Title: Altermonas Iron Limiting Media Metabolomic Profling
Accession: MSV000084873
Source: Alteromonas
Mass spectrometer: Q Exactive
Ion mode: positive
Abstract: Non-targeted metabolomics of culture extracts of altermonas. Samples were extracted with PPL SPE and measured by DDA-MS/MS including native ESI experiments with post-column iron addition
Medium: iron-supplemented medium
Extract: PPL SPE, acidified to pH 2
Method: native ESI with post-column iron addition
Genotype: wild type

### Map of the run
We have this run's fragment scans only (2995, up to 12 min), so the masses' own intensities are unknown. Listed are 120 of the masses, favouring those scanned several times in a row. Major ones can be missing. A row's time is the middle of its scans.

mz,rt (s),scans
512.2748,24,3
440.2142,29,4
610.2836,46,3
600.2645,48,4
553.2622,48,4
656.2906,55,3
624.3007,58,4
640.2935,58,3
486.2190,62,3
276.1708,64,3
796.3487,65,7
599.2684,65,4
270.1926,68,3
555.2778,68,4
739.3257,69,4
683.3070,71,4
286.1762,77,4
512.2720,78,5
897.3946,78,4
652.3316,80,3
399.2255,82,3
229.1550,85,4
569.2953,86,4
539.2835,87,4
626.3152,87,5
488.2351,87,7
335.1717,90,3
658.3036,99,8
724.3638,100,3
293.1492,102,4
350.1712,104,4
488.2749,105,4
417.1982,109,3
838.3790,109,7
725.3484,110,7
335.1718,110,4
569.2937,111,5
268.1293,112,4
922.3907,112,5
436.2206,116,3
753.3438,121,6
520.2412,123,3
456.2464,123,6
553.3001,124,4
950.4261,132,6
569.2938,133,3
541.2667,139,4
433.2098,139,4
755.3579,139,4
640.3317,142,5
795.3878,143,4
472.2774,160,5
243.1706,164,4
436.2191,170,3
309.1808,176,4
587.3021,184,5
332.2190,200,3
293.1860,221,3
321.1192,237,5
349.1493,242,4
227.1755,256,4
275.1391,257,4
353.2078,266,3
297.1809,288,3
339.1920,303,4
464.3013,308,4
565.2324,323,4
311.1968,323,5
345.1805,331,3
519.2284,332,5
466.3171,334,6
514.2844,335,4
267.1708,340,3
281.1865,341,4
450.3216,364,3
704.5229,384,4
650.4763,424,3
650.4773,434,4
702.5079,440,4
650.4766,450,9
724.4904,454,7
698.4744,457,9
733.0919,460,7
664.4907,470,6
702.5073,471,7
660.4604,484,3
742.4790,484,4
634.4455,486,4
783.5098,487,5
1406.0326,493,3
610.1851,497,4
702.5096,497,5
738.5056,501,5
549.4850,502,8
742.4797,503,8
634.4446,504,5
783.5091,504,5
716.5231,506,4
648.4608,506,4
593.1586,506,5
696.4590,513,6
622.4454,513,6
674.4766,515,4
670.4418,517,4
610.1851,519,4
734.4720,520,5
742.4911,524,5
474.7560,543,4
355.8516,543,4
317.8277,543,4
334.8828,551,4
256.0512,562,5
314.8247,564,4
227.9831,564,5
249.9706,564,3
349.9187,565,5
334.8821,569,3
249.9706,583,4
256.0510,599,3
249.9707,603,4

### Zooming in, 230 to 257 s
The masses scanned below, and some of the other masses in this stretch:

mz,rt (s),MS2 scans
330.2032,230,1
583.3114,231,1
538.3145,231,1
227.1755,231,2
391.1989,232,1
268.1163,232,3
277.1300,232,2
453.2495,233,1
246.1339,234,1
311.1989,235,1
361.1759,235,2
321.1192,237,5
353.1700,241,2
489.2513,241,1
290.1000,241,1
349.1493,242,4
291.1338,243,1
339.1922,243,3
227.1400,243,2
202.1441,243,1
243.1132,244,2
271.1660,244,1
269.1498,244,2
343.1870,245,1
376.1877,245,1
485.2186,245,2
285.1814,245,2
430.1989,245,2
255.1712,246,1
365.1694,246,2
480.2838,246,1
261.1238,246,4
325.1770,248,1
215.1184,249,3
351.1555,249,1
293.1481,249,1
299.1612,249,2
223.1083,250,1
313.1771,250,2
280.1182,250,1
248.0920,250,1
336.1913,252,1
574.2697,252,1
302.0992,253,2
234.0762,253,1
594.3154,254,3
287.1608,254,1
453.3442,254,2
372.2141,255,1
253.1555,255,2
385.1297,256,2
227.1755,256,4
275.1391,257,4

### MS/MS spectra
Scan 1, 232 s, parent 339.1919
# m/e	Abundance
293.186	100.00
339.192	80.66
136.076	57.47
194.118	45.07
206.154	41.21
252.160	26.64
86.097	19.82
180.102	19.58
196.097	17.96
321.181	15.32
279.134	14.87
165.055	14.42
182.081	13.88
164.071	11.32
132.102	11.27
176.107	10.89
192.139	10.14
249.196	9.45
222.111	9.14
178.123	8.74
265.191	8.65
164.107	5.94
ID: Likely formula C17H26N2O5 ([M+H]+, ion C17H27N2O5+). Class: Carboxylic acids and derivatives.
Peaks: 339.192 = C17H27N2O5+ precursor | 321.181 = C17H25N2O4+ (H2O lost) | 293.186 = C16H25N2O3+ (CH2O2 lost) | 279.134 = C14H19N2O4+ (C3H8O lost) | 265.191 = C15H25N2O2+ (C2H2O3 lost) | 252.160 = C14H22NO3+ (C3H5NO2 lost) | 249.196 = C15H25N2O+ (C2H2O4 lost) | 206.154 = C13H20NO+ | 196.097 = C10H14NO3+ | 194.118 = C11H16NO2+ | 192.139 = C12H18NO+ | 182.081 = C9H12NO3+ | 180.102 = C10H14NO2+ | 178.123 = C11H16NO+ | 176.107 = C11H14NO+ | 165.055 = C9H9O3+ | 164.107 = C10H14NO+ | 164.071 = C9H10NO2+ | 136.076 = C8H10NO+ | 132.102 = C6H14NO2+ | 86.097 = C5H12N+

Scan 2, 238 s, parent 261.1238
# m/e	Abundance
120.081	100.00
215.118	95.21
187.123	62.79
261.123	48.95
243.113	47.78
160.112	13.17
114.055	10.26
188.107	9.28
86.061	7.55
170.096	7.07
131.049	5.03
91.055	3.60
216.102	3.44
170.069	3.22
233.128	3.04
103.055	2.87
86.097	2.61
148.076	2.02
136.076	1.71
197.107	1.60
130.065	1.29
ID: [M+H]+ of C14H16N2O3; probably cyclo(-L-Phe-D-6-Hyp), O=C1C(Cc2ccccc2)N=C(O)C2(O)CCCN12 or a near isomer. Class: Carboxylic acids and derivatives.
Peaks: 261.123 = C14H17N2O3+ precursor | 243.113 = C14H15N2O2+ (H2O lost) | 215.118 = C13H15N2O+ (CH2O2 lost) | 188.107 = C12H14NO+ (C2H3NO2 lost) | 187.123 = C12H15N2+ (C2H2O3 lost) | 170.096 = C12H12N+ (C2H5NO3 lost) | 160.112 = C11H14N+ | 131.049 = C9H7O+ | 120.081 = C8H10N+ | 114.055 = C5H8NO2+ | 86.061 = C4H8NO+

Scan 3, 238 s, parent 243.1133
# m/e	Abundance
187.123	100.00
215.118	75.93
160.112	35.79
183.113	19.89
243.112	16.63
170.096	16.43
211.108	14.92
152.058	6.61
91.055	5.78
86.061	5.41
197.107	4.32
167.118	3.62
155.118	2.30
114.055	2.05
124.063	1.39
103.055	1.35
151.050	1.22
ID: Composition C14H15N2O2+; not identified further.
Peaks: 243.112 = C14H15N2O2+ precursor | 215.118 = C13H15N2O+ (CO lost) | 197.107 = C13H13N2+ (CH2O2 lost) | 187.123 = C12H15N2+ (C2O2 lost) | 170.096 = C12H12N+ (C2H3NO2 lost) | 160.112 = C11H14N+ (C3HNO2 lost) | 91.055 = C7H7+ | 86.061 = C4H8NO+

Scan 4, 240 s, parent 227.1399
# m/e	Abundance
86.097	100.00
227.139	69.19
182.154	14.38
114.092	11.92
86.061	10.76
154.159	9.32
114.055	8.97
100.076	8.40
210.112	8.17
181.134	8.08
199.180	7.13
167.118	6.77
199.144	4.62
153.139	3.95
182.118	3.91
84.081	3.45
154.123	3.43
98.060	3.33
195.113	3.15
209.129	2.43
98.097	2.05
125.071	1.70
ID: Likely formula C11H18N2O3 ([M+H]+, ion C11H19N2O3+). Class: Carboxylic acids and derivatives.
Ranked candidates for C11H18N2O3 [M+H]+: cyclo(L-Leu-L-4-Hyp), CC(C)CC1NC(=O)C2CC(O)CN2C1=O: 0.15 | CC(C)CC1NC(=O)C2C(O)CCN2C1=O: 0.11 | CCC(C)C1NC(=O)C2CC(O)CN2C1=O: 0.06 | CCC(C)C1NC(=O)C2C(O)CCN2C1=O: 0.04 | CC(C)CC1N=C(O)C2CCC(O)N2C1=O: 0.03 | none of these: 0.61
Peaks: 227.139 = C11H19N2O3+ precursor | 210.112 = C11H16NO3+ (NH3 lost) | 199.144 = C10H19N2O2+ (CO lost) | 181.134 = C10H17N2O+ (CH2O2 lost) | 167.118 = C9H15N2O+ (C2H4O2 lost) | 114.092 = C6H12NO+ | 114.055 = C5H8NO2+ | 100.076 = C5H10NO+ | 86.097 = C5H12N+ | 86.061 = C4H8NO+

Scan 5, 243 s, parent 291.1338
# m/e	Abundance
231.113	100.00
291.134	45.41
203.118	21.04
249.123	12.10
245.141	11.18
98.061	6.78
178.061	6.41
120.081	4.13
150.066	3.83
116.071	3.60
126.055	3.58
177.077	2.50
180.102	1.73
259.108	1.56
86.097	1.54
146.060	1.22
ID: Tentative composition C15H19N2O4+.
Peaks: 291.134 = C15H19N2O4+ precursor | 249.123 = C13H17N2O3+ (C2H2O lost) | 231.113 = C13H15N2O2+ (C2H4O2 lost) | 203.118 = C12H15N2O+ (C3H4O3 lost) | 120.081 = C8H10N+ | 98.061 = C5H8NO+

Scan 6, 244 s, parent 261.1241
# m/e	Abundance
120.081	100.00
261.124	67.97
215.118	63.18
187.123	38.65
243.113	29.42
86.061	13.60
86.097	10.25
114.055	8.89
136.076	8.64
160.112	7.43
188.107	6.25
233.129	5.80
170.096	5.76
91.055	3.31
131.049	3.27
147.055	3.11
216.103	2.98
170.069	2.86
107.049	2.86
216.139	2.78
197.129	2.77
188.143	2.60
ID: [M+H]+ of C14H16N2O3; probably cyclo(-L-Phe-D-6-Hyp), O=C1C(Cc2ccccc2)N=C(O)C2(O)CCCN12 or a near isomer. Class: Carboxylic acids and derivatives.
Peaks: 261.124 = C14H17N2O3+ precursor | 243.113 = C14H15N2O2+ (H2O lost) | 233.129 = C13H17N2O2+ (CO lost) | 215.118 = C13H15N2O+ (CH2O2 lost) | 188.107 = C12H14NO+ (C2H3NO2 lost) | 187.123 = C12H15N2+ (C2H2O3 lost) | 170.096 = C12H12N+ (C2H5NO3 lost) | 160.112 = C11H14N+ | 136.076 = C8H10NO+ | 120.081 = C8H10N+ | 114.055 = C5H8NO2+ | 86.097 = C5H12N+ | 86.061 = C4H8NO+

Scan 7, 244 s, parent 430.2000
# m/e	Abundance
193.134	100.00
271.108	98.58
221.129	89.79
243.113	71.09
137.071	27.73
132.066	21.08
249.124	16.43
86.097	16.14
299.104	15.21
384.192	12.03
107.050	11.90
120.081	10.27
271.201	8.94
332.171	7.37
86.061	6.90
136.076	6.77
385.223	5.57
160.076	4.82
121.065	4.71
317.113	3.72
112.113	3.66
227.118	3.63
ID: Likely formula C22H27N3O6 ([M+H]+, ion C22H28N3O6+).
Peaks: 384.192 = C21H26N3O4+ (CH2O2 lost) | 299.104 = C16H15N2O4+ | 271.108 = C15H15N2O3+ | 249.124 = C13H17N2O3+ | 243.113 = C14H15N2O2+ | 221.129 = C12H17N2O2+ | 193.134 = C11H17N2O+ | 160.076 = C10H10NO+ | 137.071 = C7H9N2O+ | 136.076 = C8H10NO+ | 132.066 = C5H10NO3+ | 121.065 = C8H9O+ | 120.081 = C8H10N+ | 107.050 = C7H7O+ | 86.097 = C5H12N+ | 86.061 = C4H8NO+

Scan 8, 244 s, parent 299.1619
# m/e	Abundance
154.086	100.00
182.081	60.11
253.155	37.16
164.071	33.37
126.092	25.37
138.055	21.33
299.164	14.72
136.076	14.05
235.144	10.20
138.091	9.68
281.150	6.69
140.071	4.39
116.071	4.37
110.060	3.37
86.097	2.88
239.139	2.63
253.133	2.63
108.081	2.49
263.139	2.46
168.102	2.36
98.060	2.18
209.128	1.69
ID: Likely formula C14H22N2O5 ([M+H]+, ion C14H23N2O5+). A better scan would help confirm this.
Peaks: 299.164 = C14H23N2O5+ precursor | 281.150 = C14H21N2O4+ (H2O lost) | 253.155 = C13H21N2O3+ (CH2O2 lost) | 235.144 = C13H19N2O2+ (CH2O2 + H2O lost) | 182.081 = C9H12NO3+ | 164.071 = C9H10NO2+ | 154.086 = C8H12NO2+ | 140.071 = C7H10NO2+ | 138.091 = C8H12NO+ | 138.055 = C7H8NO2+ | 136.076 = C8H10NO+ | 126.092 = C7H12NO+ | 116.071 = C5H10NO2+

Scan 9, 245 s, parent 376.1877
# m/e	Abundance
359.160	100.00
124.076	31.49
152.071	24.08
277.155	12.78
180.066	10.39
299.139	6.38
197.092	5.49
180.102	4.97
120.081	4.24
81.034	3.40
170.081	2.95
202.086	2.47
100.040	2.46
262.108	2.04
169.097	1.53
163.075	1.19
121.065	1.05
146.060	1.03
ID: Likely formula C19H25N3O5 ([M+H]+, ion C19H26N3O5+).
Ranked candidates for C19H25N3O5 [M+H]+: COC(=O)C(Cc1ccccc1)NC(=O)C1CCCN1C(=O)CCC(N)=O (in silico): 0.12 | none of these: 0.88
Peaks: 359.160 = C19H23N2O5+ (NH3 lost) | 299.139 = C17H19N2O3+ (C2H7NO2 lost) | 277.155 = C15H21N2O3+ (C4H5NO2 lost) | 197.092 = C9H13N2O3+ | 180.102 = C10H14NO2+ | 180.066 = C9H10NO3+ | 152.071 = C8H10NO2+ | 124.076 = C7H10NO+ | 120.081 = C8H10N+

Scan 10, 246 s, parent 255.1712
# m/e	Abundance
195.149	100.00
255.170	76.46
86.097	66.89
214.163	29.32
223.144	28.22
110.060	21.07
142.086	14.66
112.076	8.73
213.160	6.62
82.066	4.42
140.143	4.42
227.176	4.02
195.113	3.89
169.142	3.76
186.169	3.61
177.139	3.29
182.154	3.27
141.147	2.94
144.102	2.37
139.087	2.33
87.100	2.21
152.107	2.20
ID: Tentative composition C13H23N2O3+. This ion alone may not settle the call.
Peaks: 255.170 = C13H23N2O3+ precursor | 227.176 = C12H23N2O2+ (CO lost) | 223.144 = C12H19N2O2+ (CH4O lost) | 213.160 = C11H21N2O2+ (C2H2O lost) | 195.149 = C11H19N2O+ (C2H4O2 lost) | 142.086 = C7H12NO2+ | 140.143 = C9H18N+ | 112.076 = C6H10NO+ | 110.060 = C6H8NO+ | 86.097 = C5H12N+ | 82.066 = C5H8N+

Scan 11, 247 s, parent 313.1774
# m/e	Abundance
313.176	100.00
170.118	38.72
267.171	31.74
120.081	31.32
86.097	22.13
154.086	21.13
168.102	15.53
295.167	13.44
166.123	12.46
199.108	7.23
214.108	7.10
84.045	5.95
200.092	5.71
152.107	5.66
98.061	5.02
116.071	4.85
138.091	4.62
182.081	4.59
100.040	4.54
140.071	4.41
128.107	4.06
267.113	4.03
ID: Tentative composition C15H25N2O5+.
Peaks: 313.176 = C15H25N2O5+ precursor | 295.167 = C15H23N2O4+ (H2O lost) | 267.171 = C14H23N2O3+ (CH2O2 lost) | 214.108 = C10H16NO4+ (C5H9NO lost) | 200.092 = C9H14NO4+ | 199.108 = C9H15N2O3+ | 182.081 = C9H12NO3+ | 170.118 = C9H16NO2+ | 168.102 = C9H14NO2+ | 166.123 = C10H16NO+ | 154.086 = C8H12NO2+ | 152.107 = C9H14NO+ | 140.071 = C7H10NO2+ | 138.091 = C8H12NO+ | 128.107 = C7H14NO+ | 120.081 = C8H10N+ | 116.071 = C5H10NO2+ | 100.040 = C4H6NO2+ | 98.061 = C5H8NO+ | 86.097 = C5H12N+ | 84.045 = C4H6NO+

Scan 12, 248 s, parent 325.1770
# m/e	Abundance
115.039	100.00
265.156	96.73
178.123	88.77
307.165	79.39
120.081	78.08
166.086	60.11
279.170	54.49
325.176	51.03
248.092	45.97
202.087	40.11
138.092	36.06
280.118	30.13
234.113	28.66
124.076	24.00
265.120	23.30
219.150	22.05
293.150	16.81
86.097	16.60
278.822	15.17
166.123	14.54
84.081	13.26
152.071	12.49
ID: Tentative composition C16H25N2O5+. A better scan would help confirm this.
Peaks: 325.176 = C16H25N2O5+ precursor | 307.165 = C16H23N2O4+ (H2O lost) | 293.150 = C15H21N2O4+ (CH4O lost) | 280.118 = C14H18NO5+ (C2H7N lost) | 279.170 = C15H23N2O3+ (CH2O2 lost) | 265.156 = C14H21N2O3+ (C2H4O2 lost) | 248.092 = C13H14NO4+ | 234.113 = C13H16NO3+ (C3H9NO2 lost) | 219.150 = C13H19N2O+ | 178.123 = C11H16NO+ | 166.123 = C10H16NO+ | 166.086 = C9H12NO2+ | 152.071 = C8H10NO2+ | 138.092 = C8H12NO+ | 124.076 = C7H10NO+ | 120.081 = C8H10N+ | 115.039 = C5H7O3+ | 86.097 = C5H12N+ | 84.081 = C5H10N+

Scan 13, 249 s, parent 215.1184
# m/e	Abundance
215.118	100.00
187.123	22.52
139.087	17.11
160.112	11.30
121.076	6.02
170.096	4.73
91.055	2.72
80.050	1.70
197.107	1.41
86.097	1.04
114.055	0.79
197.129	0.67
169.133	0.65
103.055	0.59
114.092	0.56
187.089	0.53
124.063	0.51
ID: Composition C13H15N2O+; not identified further. A better scan would help confirm this.
Peaks: 215.118 = C13H15N2O+ precursor | 197.107 = C13H13N2+ (H2O lost) | 187.123 = C12H15N2+ (CO lost) | 170.096 = C12H12N+ (CH3NO lost) | 160.112 = C11H14N+ (C2HNO lost) | 139.087 = C7H11N2O+ (C6H4 lost) | 121.076 = C7H9N2+ (C6H6O lost) | 91.055 = C7H7+ | 80.050 = C5H6N+

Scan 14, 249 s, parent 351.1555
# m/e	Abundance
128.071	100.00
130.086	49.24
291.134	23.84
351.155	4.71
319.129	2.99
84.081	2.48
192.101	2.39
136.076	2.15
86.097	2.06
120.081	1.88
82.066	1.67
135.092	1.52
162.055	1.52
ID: Losses from the precursor: C2H4O2 to 291.134. Formula candidates: C17H23N2O6+ 0.87. If right, neutral C17H22N2O6, [M+H]+. Under C17H23N2O6+: fragment formulas: 291.134 C15H19N2O4+, 130.086 C6H12NO2+, 128.071 C6H10NO2+. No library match.

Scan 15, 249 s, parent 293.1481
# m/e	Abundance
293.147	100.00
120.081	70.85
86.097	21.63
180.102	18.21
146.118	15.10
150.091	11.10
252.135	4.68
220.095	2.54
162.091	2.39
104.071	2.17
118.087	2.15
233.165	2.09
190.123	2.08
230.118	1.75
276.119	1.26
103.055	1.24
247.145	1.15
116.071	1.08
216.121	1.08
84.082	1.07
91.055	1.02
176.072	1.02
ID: Fragments with one fitting formula: 150.091 C9H12NO+, 146.118 C7H16NO2+, 120.081 C8H10N+, 86.097 C5H12N+. Possible markers: 120.081 (phenylalanine immonium), 86.097 (leucine or isoleucine immonium). No formula scored well. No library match.

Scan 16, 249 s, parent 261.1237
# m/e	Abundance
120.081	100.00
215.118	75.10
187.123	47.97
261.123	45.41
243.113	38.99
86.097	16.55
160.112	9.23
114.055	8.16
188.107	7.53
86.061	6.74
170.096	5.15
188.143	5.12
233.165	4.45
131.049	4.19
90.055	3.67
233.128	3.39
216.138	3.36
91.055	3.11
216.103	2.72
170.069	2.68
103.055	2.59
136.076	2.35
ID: [M+H]+ of C14H16N2O3; probably cyclo(-L-Phe-D-6-Hyp), O=C1C(Cc2ccccc2)N=C(O)C2(O)CCCN12 or a near isomer. Class: Carboxylic acids and derivatives.
Peaks: 261.123 = C14H17N2O3+ precursor | 243.113 = C14H15N2O2+ (H2O lost) | 215.118 = C13H15N2O+ (CH2O2 lost) | 188.107 = C12H14NO+ (C2H3NO2 lost) | 187.123 = C12H15N2+ (C2H2O3 lost) | 170.096 = C12H12N+ (C2H5NO3 lost) | 160.112 = C11H14N+ | 131.049 = C9H7O+ | 120.081 = C8H10N+ | 114.055 = C5H8NO2+ | 86.097 = C5H12N+ | 86.061 = C4H8NO+

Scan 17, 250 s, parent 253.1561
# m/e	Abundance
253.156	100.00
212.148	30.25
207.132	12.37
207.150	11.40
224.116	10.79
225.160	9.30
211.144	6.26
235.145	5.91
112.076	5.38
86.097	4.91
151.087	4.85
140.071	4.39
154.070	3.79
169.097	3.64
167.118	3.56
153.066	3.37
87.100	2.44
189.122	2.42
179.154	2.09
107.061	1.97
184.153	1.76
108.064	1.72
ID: Tentative composition C13H21N2O3+.
Peaks: 253.156 = C13H21N2O3+ precursor | 235.145 = C13H19N2O2+ (H2O lost) | 225.160 = C12H21N2O2+ (CO lost) | 224.116 = C11H16N2O3+• | 211.144 = C11H19N2O2+ (C2H2O lost) | 207.150 = C12H19N2O+ (CH2O2 lost) | 179.154 = C11H19N2+ (C2H2O3 lost) | 169.097 = C8H13N2O2+ (C5H8O lost) | 167.118 = C9H15N2O+ (C4H6O2 lost) | 153.066 = C7H9N2O2+ | 151.087 = C8H11N2O+ | 140.071 = C7H10NO2+ | 112.076 = C6H10NO+ | 107.061 = C6H7N2+ | 86.097 = C5H12N+

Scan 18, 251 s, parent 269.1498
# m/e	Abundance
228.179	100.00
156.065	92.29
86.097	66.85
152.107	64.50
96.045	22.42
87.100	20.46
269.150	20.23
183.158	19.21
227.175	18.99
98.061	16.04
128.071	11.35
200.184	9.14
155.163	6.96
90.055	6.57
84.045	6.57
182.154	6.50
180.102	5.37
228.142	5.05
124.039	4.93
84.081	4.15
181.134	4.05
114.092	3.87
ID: Likely formula C13H20N2O4 ([M+H]+, ion C13H21N2O4+). A better scan would help confirm this.
Peaks: 269.150 = C13H21N2O4+ precursor | 182.154 = C11H20NO+ (C2HNO3 lost) | 181.134 = C10H17N2O+ (C3H4O3 lost) | 180.102 = C10H14NO2+ (C3H7NO2 lost) | 156.065 = C7H10NO3+ | 152.107 = C9H14NO+ | 128.071 = C6H10NO2+ | 124.039 = C6H6NO2+ | 98.061 = C5H8NO+ | 96.045 = C5H6NO+ | 90.055 = C3H8NO2+ | 86.097 = C5H12N+ | 84.081 = C5H10N+ | 84.045 = C4H6NO+

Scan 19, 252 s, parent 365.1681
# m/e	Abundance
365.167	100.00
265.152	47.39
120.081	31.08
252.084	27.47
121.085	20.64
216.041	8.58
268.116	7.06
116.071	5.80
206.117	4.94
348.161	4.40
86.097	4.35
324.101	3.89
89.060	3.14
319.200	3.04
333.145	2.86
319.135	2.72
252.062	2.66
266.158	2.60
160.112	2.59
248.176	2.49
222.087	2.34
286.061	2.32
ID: Likely formula C16H26N2O6 ([M+Na]+, ion C16H26N2NaO6+). Class: Carboxylic acids and derivatives. This ion alone may not settle the call.
Peaks: 365.167 = C16H26N2NaO6+ precursor | 268.116 = C11H19NNaO5+ (C5H7NO lost) | 265.152 = C12H22N2NaO3+ | 252.084 = C10H15NNaO5+ | 206.117 = C12H16NO2+ | 160.112 = C11H14N+ | 120.081 = C8H10N+ | 116.071 = C5H10NO2+ | 89.060 = C4H9O2+ | 86.097 = C5H12N+

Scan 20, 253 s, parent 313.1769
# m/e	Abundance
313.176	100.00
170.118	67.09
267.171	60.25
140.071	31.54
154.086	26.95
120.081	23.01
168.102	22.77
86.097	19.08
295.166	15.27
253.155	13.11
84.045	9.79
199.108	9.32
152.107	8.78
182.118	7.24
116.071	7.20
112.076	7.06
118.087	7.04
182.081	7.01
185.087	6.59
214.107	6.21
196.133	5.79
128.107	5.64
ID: Tentative composition C15H25N2O5+.
Peaks: 313.176 = C15H25N2O5+ precursor | 295.166 = C15H23N2O4+ (H2O lost) | 267.171 = C14H23N2O3+ (CH2O2 lost) | 253.155 = C13H21N2O3+ (C2H4O2 lost) | 214.107 = C10H16NO4+ (C5H9NO lost) | 199.108 = C9H15N2O3+ | 196.133 = C11H18NO2+ | 182.118 = C10H16NO2+ | 182.081 = C9H12NO3+ | 170.118 = C9H16NO2+ | 168.102 = C9H14NO2+ | 154.086 = C8H12NO2+ | 152.107 = C9H14NO+ | 140.071 = C7H10NO2+ | 128.107 = C7H14NO+ | 120.081 = C8H10N+ | 118.087 = C5H12NO2+ | 116.071 = C5H10NO2+ | 112.076 = C6H10NO+ | 86.097 = C5H12N+ | 84.045 = C4H6NO+

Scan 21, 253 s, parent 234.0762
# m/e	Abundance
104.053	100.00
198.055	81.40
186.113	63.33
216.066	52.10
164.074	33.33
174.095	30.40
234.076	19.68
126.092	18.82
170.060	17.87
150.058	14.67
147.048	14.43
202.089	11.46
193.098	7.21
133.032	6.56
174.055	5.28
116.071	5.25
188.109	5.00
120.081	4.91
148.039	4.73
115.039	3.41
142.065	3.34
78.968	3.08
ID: Tentative composition C12H12NO4+. Much of the strong signal is not assigned to this ion.

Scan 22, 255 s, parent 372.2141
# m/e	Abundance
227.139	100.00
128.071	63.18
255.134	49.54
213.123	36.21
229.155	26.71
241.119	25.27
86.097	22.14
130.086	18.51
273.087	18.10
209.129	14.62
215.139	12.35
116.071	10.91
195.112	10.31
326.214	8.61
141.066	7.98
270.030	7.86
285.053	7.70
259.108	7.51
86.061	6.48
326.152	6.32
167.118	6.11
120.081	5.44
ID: Likely formula C17H29N3O6 ([M+H]+, ion C17H30N3O6+).
Peaks: 259.108 = C14H15N2O3+ | 255.134 = C12H19N2O4+ | 241.119 = C11H17N2O4+ | 229.155 = C11H21N2O3+ | 227.139 = C11H19N2O3+ | 215.139 = C10H19N2O3+ | 213.123 = C10H17N2O3+ | 209.129 = C11H17N2O2+ | 167.118 = C9H15N2O+ | 141.066 = C6H9N2O2+ | 130.086 = C6H12NO2+ | 128.071 = C6H10NO2+ | 120.081 = C8H10N+ | 116.071 = C5H10NO2+ | 86.097 = C5H12N+ | 86.061 = C4H8NO+

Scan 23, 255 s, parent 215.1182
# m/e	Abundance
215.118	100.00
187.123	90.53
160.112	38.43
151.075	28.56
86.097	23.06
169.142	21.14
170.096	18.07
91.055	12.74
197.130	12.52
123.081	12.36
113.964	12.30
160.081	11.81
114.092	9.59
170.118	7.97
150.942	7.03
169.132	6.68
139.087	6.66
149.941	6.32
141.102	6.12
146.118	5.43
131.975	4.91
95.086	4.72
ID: Likely formula C13H14N2O ([M+H]+, ion C13H15N2O+).
Peaks: 215.118 = C13H15N2O+ precursor | 187.123 = C12H15N2+ (CO lost) | 170.096 = C12H12N+ (CH3NO lost) | 160.112 = C11H14N+ (C2HNO lost) | 139.087 = C7H11N2O+ (C6H4 lost) | 123.081 = C8H11O+ (C5H4N2 lost) | 95.086 = C7H11+ | 91.055 = C7H7+

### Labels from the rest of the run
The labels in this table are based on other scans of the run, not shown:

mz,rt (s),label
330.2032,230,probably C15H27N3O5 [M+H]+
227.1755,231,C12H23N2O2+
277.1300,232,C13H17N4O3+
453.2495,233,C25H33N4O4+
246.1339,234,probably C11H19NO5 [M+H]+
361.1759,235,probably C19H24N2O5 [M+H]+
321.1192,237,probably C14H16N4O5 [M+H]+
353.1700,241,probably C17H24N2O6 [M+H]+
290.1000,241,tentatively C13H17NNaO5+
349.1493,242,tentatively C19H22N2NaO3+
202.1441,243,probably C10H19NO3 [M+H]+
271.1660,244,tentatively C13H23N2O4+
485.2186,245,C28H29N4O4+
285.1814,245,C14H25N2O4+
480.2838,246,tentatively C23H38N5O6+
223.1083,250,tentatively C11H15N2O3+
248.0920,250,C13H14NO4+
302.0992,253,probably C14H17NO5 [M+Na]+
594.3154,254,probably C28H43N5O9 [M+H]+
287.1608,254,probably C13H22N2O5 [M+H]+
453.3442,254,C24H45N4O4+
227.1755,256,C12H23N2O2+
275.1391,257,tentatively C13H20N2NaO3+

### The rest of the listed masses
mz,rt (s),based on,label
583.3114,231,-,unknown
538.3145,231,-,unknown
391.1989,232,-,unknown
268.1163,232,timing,probably [M+Na]+ of the molecule that gives 246.1339 (C11H19NO5)
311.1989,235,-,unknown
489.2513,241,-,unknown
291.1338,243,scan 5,tentatively C15H19N2O4+
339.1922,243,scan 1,probably C17H26N2O5 [M+H]+
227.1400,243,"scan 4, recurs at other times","probably C11H18N2O3 [M+H]+ (perhaps background, or a peak's tail)"
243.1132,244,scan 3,C14H15N2O2+
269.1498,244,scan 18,probably C13H20N2O4 [M+H]+
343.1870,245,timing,probably [M+H]+ of the molecule that gives 365.1694 (C16H26N2O6)
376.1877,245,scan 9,probably C19H25N3O5 [M+H]+
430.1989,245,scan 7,probably C22H27N3O6 [M+H]+
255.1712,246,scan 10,tentatively C13H23N2O3+
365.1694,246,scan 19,probably C16H26N2O6 [M+Na]+
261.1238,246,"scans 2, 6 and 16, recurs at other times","likely cyclo(-L-Phe-D-6-Hyp) or an isomer, C14H16N2O3 [M+H]+ (perhaps background, or a peak's tail)"
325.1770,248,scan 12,tentatively C16H25N2O5+
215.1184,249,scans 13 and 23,probably C13H14N2O [M+H]+
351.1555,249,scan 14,unknown
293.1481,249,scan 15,unknown
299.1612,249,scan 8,probably C14H22N2O5 [M+H]+
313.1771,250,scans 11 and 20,tentatively C15H25N2O5+
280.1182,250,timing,probably [M+H]+ of the molecule that gives 302.0992 (C14H17NO5)
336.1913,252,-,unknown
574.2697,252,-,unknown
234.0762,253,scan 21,tentatively C12H12NO4+ (the spectrum may be mixed)
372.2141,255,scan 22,probably C17H29N3O6 [M+H]+
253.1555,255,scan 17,tentatively C13H21N2O3+
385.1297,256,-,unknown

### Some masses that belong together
- At 234 s, 2 masses probably come from one molecule, C11H19NO5: 246.1339 [M+H]+ and 268.1163 [M+Na]+.
- At 246 s, 2 masses probably come from one molecule, C16H26N2O6: 365.1694 [M+Na]+ and 343.1870 [M+H]+.
- At 253 s, 2 masses probably come from one molecule, C14H17NO5: 302.0992 [M+Na]+ and 280.1182 [M+H]+.